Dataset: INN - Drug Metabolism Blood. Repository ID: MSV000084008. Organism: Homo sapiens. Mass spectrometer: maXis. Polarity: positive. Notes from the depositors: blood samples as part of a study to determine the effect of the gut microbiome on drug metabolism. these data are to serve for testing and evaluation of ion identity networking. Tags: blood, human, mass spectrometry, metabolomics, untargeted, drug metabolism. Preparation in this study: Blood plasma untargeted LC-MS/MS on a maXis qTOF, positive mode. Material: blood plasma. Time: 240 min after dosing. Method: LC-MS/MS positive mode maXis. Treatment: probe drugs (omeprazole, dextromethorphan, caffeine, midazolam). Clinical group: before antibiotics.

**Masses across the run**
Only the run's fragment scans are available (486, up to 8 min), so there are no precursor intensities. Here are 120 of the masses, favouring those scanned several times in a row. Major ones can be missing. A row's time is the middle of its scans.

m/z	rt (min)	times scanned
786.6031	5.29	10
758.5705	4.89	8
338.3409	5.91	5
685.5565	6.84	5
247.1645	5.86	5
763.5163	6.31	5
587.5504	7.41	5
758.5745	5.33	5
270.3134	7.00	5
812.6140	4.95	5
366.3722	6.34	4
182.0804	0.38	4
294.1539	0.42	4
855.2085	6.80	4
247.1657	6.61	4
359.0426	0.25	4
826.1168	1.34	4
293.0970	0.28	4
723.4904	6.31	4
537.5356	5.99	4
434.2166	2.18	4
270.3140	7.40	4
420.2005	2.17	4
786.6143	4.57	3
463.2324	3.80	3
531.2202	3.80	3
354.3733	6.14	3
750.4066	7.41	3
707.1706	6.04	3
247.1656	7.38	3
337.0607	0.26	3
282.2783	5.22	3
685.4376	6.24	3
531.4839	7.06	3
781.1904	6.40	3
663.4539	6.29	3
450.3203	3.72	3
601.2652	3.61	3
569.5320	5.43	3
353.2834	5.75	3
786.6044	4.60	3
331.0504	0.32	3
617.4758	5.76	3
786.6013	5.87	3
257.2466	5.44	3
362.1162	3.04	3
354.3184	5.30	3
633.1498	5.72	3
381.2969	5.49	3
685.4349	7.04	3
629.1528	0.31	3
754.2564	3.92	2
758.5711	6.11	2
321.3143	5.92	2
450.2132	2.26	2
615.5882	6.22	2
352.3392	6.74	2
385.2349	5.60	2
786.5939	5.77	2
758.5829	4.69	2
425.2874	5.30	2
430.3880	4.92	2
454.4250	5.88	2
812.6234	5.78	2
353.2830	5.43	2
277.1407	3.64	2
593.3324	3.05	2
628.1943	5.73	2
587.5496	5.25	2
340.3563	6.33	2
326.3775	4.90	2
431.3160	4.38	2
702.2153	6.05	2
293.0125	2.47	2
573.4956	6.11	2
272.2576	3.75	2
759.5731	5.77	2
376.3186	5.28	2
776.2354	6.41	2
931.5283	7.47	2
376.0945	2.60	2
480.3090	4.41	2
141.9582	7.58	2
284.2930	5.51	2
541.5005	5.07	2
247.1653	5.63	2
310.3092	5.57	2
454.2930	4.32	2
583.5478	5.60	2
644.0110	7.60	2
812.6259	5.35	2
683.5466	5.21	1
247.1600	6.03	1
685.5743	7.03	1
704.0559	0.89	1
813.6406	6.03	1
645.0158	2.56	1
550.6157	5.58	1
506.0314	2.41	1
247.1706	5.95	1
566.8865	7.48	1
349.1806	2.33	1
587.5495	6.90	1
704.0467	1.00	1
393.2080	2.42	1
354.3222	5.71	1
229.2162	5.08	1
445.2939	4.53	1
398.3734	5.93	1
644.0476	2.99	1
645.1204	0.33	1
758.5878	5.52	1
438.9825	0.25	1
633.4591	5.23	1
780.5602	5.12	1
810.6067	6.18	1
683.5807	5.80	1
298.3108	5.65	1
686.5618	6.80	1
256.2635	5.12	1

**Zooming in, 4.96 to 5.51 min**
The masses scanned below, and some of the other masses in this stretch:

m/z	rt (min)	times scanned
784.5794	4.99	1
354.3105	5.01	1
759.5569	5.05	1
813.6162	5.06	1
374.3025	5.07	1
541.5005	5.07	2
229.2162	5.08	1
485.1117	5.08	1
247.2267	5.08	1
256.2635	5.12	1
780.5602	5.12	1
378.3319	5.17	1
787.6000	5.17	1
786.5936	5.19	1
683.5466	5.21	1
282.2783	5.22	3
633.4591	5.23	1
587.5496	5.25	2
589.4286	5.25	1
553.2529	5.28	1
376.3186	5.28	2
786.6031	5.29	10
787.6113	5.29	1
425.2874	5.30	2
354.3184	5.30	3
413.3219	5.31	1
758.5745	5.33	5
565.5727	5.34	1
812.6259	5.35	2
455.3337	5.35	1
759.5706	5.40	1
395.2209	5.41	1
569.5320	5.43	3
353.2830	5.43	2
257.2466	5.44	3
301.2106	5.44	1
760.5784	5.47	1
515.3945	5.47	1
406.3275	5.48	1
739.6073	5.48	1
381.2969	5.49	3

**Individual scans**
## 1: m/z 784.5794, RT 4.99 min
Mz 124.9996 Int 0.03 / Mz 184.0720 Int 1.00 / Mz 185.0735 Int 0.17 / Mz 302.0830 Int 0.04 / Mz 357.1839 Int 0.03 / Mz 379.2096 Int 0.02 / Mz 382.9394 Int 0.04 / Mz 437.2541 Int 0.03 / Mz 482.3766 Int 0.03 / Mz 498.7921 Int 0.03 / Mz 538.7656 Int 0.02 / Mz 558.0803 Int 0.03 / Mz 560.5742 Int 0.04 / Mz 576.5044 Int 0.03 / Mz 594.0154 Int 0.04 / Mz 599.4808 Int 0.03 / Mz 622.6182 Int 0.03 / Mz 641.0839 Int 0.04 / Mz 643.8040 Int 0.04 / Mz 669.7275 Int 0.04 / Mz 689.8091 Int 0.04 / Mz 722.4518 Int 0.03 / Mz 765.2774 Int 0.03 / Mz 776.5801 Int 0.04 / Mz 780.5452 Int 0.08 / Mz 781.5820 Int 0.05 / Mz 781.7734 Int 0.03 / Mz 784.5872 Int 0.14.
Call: C44H83NO8P+; most likely C44H82NO8P as [M+H]+. No structure assigned. Likely class: Glycerophospholipids.
Peaks: m/z 784.5872 precursor; m/z 560.5742 C38H74NO+; m/z 184.0720 C5H15NO4P+

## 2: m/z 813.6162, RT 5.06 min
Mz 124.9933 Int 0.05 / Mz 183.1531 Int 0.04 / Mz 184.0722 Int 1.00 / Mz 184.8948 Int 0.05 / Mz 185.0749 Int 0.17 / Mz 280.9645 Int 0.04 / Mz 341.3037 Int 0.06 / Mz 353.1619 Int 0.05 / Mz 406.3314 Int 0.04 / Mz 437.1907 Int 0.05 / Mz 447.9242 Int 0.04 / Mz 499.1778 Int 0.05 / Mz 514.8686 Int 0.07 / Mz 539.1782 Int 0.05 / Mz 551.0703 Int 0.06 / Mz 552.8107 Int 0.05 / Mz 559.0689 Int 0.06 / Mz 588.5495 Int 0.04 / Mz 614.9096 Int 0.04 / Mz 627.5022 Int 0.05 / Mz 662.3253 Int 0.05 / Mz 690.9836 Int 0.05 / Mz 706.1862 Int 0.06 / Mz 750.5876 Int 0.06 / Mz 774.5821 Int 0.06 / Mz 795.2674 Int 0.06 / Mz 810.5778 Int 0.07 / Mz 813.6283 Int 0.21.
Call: A weak lead: PC 38:3, C46H86NO8P, [M+H]+. The selected precursor is its M+1 isotope peak.

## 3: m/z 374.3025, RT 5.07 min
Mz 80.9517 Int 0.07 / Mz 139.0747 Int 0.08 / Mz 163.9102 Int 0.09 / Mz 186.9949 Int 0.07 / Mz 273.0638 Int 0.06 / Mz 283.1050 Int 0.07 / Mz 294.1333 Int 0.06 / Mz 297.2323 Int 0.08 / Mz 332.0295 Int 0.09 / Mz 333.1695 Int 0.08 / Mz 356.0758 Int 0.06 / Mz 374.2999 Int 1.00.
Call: Best ion formula, uncertain: C22H41NNaO2+. Another ion of the same compound would help confirm this.

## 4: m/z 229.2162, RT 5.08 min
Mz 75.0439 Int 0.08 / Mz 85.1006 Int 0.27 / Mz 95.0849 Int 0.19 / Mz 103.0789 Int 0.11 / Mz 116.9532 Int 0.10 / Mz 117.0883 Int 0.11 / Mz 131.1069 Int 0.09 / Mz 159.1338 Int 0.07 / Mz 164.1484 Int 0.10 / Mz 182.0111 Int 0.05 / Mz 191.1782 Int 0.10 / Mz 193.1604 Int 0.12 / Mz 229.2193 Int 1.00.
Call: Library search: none. Formula: undetermined. By mass alone: 85.1006 C6H13+, 75.0439 C3H7O2+.

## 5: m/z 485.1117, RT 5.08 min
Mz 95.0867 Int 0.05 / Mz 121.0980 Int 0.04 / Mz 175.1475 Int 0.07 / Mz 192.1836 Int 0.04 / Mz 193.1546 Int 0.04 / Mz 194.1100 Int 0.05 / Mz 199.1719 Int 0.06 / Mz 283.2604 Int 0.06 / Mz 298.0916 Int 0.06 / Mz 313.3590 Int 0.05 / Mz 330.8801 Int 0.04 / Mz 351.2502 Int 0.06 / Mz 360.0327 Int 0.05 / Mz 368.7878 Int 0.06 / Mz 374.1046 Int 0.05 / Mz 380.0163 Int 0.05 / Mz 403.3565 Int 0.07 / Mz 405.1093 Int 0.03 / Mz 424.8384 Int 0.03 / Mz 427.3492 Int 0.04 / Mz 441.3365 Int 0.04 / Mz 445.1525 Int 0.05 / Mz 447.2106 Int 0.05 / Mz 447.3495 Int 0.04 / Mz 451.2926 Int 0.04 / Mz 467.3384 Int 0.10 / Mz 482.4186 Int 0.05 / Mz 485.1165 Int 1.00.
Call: Best ion formula, uncertain: C23H21F3N2NaO3S+. Another ion of the same compound would help confirm this.

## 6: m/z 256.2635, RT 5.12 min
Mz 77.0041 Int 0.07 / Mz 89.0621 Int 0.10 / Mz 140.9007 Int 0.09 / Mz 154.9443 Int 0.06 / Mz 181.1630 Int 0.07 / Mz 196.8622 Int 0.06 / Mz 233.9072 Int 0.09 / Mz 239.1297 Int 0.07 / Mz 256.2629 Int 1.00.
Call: Best ion formula, uncertain: C16H34NO+. A better scan would help confirm this.

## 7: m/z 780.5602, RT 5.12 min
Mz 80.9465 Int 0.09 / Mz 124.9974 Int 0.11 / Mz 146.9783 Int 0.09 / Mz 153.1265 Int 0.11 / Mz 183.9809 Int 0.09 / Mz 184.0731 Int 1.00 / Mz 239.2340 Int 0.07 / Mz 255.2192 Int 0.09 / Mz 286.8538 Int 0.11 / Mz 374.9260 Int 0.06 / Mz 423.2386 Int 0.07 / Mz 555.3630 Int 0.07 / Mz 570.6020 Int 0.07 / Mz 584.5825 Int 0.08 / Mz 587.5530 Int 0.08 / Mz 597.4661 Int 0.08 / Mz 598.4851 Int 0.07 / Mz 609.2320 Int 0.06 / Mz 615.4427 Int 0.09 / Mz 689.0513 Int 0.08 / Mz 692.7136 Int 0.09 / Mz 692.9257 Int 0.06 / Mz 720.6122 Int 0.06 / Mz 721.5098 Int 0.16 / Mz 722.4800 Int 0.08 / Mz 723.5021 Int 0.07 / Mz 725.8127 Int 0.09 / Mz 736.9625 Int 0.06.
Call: C44H79NO8P+; most likely C44H78NO8P as [M+H]+. No structure assigned.
Peaks: m/z 723.5021 C41H72O8P+ (loss of C3H7N); m/z 722.4800 C40H69NO8P+ (loss of C4H10); m/z 721.5098 C42H74O7P+ (loss of C2H5NO); m/z 584.5825 C40H74NO+; m/z 570.6020 C40H76N+; m/z 184.0731 C5H15NO4P+; m/z 153.1265 C10H17O+

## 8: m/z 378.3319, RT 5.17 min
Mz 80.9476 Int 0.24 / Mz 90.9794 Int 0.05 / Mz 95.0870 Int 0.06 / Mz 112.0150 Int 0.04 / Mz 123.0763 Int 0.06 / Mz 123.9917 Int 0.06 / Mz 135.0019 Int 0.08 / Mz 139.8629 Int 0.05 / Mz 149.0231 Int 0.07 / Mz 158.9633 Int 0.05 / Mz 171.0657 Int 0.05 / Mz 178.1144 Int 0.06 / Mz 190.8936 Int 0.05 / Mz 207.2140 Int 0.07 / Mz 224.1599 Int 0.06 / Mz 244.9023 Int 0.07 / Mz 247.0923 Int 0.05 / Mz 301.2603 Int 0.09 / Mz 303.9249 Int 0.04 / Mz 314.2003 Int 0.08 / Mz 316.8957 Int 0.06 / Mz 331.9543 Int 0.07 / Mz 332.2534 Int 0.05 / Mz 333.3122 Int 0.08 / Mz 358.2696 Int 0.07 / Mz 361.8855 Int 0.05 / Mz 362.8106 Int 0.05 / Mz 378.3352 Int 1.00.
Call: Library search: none. Formula: undetermined. Precursor loses CH3NO to 333.3122. By mass alone: 95.0870 C7H11+.

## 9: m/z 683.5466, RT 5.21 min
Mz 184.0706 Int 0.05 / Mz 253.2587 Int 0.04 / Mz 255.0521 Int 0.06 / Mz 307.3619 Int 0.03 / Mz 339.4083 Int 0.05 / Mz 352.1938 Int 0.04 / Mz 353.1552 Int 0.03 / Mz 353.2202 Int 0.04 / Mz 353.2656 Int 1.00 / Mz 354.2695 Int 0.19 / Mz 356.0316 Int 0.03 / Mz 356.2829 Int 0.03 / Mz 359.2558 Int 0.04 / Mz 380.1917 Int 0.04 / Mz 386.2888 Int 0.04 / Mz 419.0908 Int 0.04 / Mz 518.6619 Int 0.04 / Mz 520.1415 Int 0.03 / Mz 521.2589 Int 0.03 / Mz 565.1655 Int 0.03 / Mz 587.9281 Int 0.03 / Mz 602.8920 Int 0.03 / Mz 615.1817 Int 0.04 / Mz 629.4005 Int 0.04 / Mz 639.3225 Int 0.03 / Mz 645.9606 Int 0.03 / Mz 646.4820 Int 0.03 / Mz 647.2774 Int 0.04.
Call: Best ion formula, uncertain: C38H76NaO8+. A better scan would help confirm this.

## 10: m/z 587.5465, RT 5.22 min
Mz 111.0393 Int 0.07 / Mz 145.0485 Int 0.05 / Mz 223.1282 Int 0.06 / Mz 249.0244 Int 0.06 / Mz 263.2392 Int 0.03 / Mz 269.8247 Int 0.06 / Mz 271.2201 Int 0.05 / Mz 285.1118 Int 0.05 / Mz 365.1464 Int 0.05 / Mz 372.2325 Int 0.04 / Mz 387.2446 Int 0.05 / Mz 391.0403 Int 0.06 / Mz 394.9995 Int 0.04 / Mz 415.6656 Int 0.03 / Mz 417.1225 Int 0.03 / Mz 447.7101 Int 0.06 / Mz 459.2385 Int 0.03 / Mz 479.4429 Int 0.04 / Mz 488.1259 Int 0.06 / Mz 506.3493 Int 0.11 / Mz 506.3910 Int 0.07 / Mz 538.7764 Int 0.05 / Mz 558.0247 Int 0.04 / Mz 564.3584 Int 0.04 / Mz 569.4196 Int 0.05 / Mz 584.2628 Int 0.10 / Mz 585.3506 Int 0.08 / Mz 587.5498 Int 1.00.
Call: Best ion formula, uncertain: C36H72N2NaO2+. Another ion of the same compound would help confirm this.

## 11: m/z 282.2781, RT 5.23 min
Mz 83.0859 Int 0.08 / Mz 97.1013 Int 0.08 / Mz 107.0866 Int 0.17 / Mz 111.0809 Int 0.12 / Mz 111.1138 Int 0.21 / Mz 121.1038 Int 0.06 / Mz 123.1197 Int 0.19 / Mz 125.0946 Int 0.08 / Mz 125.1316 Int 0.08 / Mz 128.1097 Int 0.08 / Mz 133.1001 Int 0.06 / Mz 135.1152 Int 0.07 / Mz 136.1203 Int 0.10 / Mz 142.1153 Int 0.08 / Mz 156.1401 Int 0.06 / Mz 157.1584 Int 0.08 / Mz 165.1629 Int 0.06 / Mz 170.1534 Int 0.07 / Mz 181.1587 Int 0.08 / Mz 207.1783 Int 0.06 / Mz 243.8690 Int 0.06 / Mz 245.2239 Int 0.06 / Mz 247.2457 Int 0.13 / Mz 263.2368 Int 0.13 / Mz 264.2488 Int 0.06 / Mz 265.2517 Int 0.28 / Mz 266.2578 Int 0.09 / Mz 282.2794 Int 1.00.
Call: Composition C18H36NO+; not identified further.

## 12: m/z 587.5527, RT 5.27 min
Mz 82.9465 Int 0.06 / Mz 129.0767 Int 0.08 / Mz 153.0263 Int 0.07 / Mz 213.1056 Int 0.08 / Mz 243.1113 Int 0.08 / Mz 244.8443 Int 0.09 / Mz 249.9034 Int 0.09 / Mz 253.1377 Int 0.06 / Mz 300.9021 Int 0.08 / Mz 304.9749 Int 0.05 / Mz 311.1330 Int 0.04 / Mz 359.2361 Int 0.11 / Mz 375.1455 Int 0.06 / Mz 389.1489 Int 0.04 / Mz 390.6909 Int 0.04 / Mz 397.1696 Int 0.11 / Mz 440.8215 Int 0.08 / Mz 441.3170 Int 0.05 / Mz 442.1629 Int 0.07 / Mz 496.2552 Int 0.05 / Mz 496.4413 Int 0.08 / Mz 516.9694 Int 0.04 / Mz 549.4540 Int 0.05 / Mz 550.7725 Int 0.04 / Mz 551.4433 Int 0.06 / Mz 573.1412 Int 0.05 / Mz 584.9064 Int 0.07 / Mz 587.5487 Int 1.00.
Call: Composition C36H72N2NaO2+; not identified further. Another ion of the same compound would help confirm this.

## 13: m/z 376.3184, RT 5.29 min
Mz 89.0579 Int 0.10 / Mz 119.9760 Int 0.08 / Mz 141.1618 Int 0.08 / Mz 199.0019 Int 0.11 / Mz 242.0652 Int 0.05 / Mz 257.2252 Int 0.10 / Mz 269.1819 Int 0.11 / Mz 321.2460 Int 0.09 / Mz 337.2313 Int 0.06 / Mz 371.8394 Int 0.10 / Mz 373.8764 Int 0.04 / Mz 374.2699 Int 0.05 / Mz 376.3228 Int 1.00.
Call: Best ion formula, uncertain: C24H42NO2+. A better scan would help confirm this.

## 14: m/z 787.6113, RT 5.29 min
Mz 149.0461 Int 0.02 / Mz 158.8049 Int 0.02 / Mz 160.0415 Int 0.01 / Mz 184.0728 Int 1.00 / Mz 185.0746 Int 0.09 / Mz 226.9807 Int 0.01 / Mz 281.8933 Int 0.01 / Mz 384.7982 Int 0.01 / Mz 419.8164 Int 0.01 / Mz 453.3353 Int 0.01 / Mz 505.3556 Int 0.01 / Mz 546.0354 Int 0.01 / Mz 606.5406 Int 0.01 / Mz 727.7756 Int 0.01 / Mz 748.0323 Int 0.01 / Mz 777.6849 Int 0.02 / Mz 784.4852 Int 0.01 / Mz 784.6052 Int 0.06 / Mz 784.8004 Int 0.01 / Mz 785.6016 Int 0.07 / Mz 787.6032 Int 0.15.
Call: Best ion formula, uncertain: C44H85NO8P+. The selected precursor is its M+1 isotope peak.

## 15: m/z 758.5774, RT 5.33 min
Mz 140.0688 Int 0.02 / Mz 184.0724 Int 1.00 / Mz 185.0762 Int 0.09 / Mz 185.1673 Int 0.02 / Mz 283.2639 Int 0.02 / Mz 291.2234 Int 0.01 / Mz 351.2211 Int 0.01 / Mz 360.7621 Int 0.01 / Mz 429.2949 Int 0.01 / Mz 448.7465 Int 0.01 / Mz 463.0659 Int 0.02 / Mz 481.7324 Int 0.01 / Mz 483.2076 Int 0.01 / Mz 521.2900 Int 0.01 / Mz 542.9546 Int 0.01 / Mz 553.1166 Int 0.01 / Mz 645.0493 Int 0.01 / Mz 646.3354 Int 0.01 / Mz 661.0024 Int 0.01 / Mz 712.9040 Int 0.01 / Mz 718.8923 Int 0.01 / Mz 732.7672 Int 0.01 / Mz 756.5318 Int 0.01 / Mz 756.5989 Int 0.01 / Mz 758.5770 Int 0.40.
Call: [M+H]+ of PC 34:2, C42H80NO8P. A better scan would help confirm this.
Peaks: m/z 758.5770 precursor; m/z 184.0724 C5H15NO4P+

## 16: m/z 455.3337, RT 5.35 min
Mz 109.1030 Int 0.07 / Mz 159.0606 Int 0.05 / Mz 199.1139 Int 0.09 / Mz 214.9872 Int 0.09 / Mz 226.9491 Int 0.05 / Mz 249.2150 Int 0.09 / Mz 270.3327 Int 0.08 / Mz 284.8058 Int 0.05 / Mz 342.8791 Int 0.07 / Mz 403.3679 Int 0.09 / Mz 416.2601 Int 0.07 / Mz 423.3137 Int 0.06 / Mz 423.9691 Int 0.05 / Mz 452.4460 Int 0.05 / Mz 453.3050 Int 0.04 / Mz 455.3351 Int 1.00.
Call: Best ion formula, uncertain: C24H48NaO6+. Another ion of the same compound would help confirm this.

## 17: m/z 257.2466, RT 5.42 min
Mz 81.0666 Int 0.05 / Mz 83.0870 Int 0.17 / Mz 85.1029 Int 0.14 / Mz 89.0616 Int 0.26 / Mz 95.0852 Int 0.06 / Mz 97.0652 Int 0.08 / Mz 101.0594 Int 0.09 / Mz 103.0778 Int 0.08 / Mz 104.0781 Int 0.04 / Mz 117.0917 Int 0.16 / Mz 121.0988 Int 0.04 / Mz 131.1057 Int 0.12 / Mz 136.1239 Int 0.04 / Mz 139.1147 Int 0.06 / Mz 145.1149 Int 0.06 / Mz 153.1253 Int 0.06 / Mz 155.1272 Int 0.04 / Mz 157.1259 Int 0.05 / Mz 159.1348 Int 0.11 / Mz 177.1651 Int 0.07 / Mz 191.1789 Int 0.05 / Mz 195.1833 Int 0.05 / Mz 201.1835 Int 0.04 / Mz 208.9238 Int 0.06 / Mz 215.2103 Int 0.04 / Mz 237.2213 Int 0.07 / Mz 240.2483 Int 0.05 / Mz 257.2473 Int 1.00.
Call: Composition C16H33O2+; not identified further.

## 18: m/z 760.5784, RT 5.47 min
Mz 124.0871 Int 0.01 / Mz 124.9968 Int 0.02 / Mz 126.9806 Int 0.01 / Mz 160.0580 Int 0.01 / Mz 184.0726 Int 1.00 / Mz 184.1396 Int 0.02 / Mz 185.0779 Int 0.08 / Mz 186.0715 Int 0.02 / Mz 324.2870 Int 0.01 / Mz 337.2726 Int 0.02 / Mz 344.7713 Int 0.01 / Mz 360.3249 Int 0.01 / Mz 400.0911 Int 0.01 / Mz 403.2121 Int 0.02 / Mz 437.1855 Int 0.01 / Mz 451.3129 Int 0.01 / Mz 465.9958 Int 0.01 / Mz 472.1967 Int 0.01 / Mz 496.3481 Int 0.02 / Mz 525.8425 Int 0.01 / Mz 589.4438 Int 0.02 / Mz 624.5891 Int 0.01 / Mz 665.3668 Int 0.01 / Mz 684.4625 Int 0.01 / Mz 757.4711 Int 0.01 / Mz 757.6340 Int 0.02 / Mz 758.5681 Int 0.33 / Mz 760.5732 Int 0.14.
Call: A weak lead: PC 34:1, C42H82NO8P, [M+H]+. A better scan would help confirm this.
Peaks: m/z 184.0726 C5H15NO4P+

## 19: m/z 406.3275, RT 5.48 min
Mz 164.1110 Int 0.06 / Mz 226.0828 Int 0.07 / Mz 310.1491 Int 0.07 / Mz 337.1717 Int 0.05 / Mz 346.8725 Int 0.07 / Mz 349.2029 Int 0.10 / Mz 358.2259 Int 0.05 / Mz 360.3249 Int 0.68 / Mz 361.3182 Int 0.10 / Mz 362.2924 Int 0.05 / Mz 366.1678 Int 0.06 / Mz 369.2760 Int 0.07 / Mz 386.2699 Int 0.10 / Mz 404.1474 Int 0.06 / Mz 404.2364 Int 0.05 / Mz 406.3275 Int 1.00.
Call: Best ion formula, uncertain: C25H44NO3+. A better scan would help confirm this.
Peaks: m/z 406.3275 precursor; m/z 360.3249 C24H42NO+ (loss of CH2O2)

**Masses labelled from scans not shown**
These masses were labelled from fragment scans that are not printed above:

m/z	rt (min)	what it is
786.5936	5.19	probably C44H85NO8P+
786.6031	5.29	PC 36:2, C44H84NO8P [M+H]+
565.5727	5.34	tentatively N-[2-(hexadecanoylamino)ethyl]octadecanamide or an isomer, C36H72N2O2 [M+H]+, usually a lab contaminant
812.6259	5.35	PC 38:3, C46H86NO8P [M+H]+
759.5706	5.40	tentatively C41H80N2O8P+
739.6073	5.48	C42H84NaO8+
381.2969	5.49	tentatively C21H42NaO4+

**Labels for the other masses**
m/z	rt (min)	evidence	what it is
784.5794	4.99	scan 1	probably C44H82NO8P [M+H]+
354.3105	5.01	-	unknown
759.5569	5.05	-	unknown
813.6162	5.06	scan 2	perhaps an isotope peak of C46H87NO8P+
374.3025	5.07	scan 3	tentatively C22H41NNaO2+
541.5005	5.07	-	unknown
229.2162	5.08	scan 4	unknown
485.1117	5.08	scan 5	tentatively C23H21F3N2NaO3S+
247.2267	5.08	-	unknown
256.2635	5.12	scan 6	tentatively C16H34NO+
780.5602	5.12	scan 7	probably C44H78NO8P [M+H]+
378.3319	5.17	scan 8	unknown
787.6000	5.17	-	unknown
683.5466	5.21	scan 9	tentatively C38H76NaO8+
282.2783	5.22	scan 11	probably C18H36NO+
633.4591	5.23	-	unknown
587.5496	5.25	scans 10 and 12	tentatively C36H72N2NaO2+
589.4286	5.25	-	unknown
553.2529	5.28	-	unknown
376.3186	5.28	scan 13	tentatively C24H42NO2+
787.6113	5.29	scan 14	perhaps an isotope peak of C44H85NO8P+
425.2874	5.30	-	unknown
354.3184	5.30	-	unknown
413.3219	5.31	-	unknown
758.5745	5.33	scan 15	likely PC 34:2, C42H80NO8P [M+H]+
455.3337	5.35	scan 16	tentatively C24H48NaO6+
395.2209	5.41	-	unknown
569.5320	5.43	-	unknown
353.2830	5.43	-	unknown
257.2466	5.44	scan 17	probably C16H33O2+
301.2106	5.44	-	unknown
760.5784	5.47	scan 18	tentatively PC 34:1, C42H82NO8P [M+H]+
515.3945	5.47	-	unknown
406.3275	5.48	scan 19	tentatively C25H44NO3+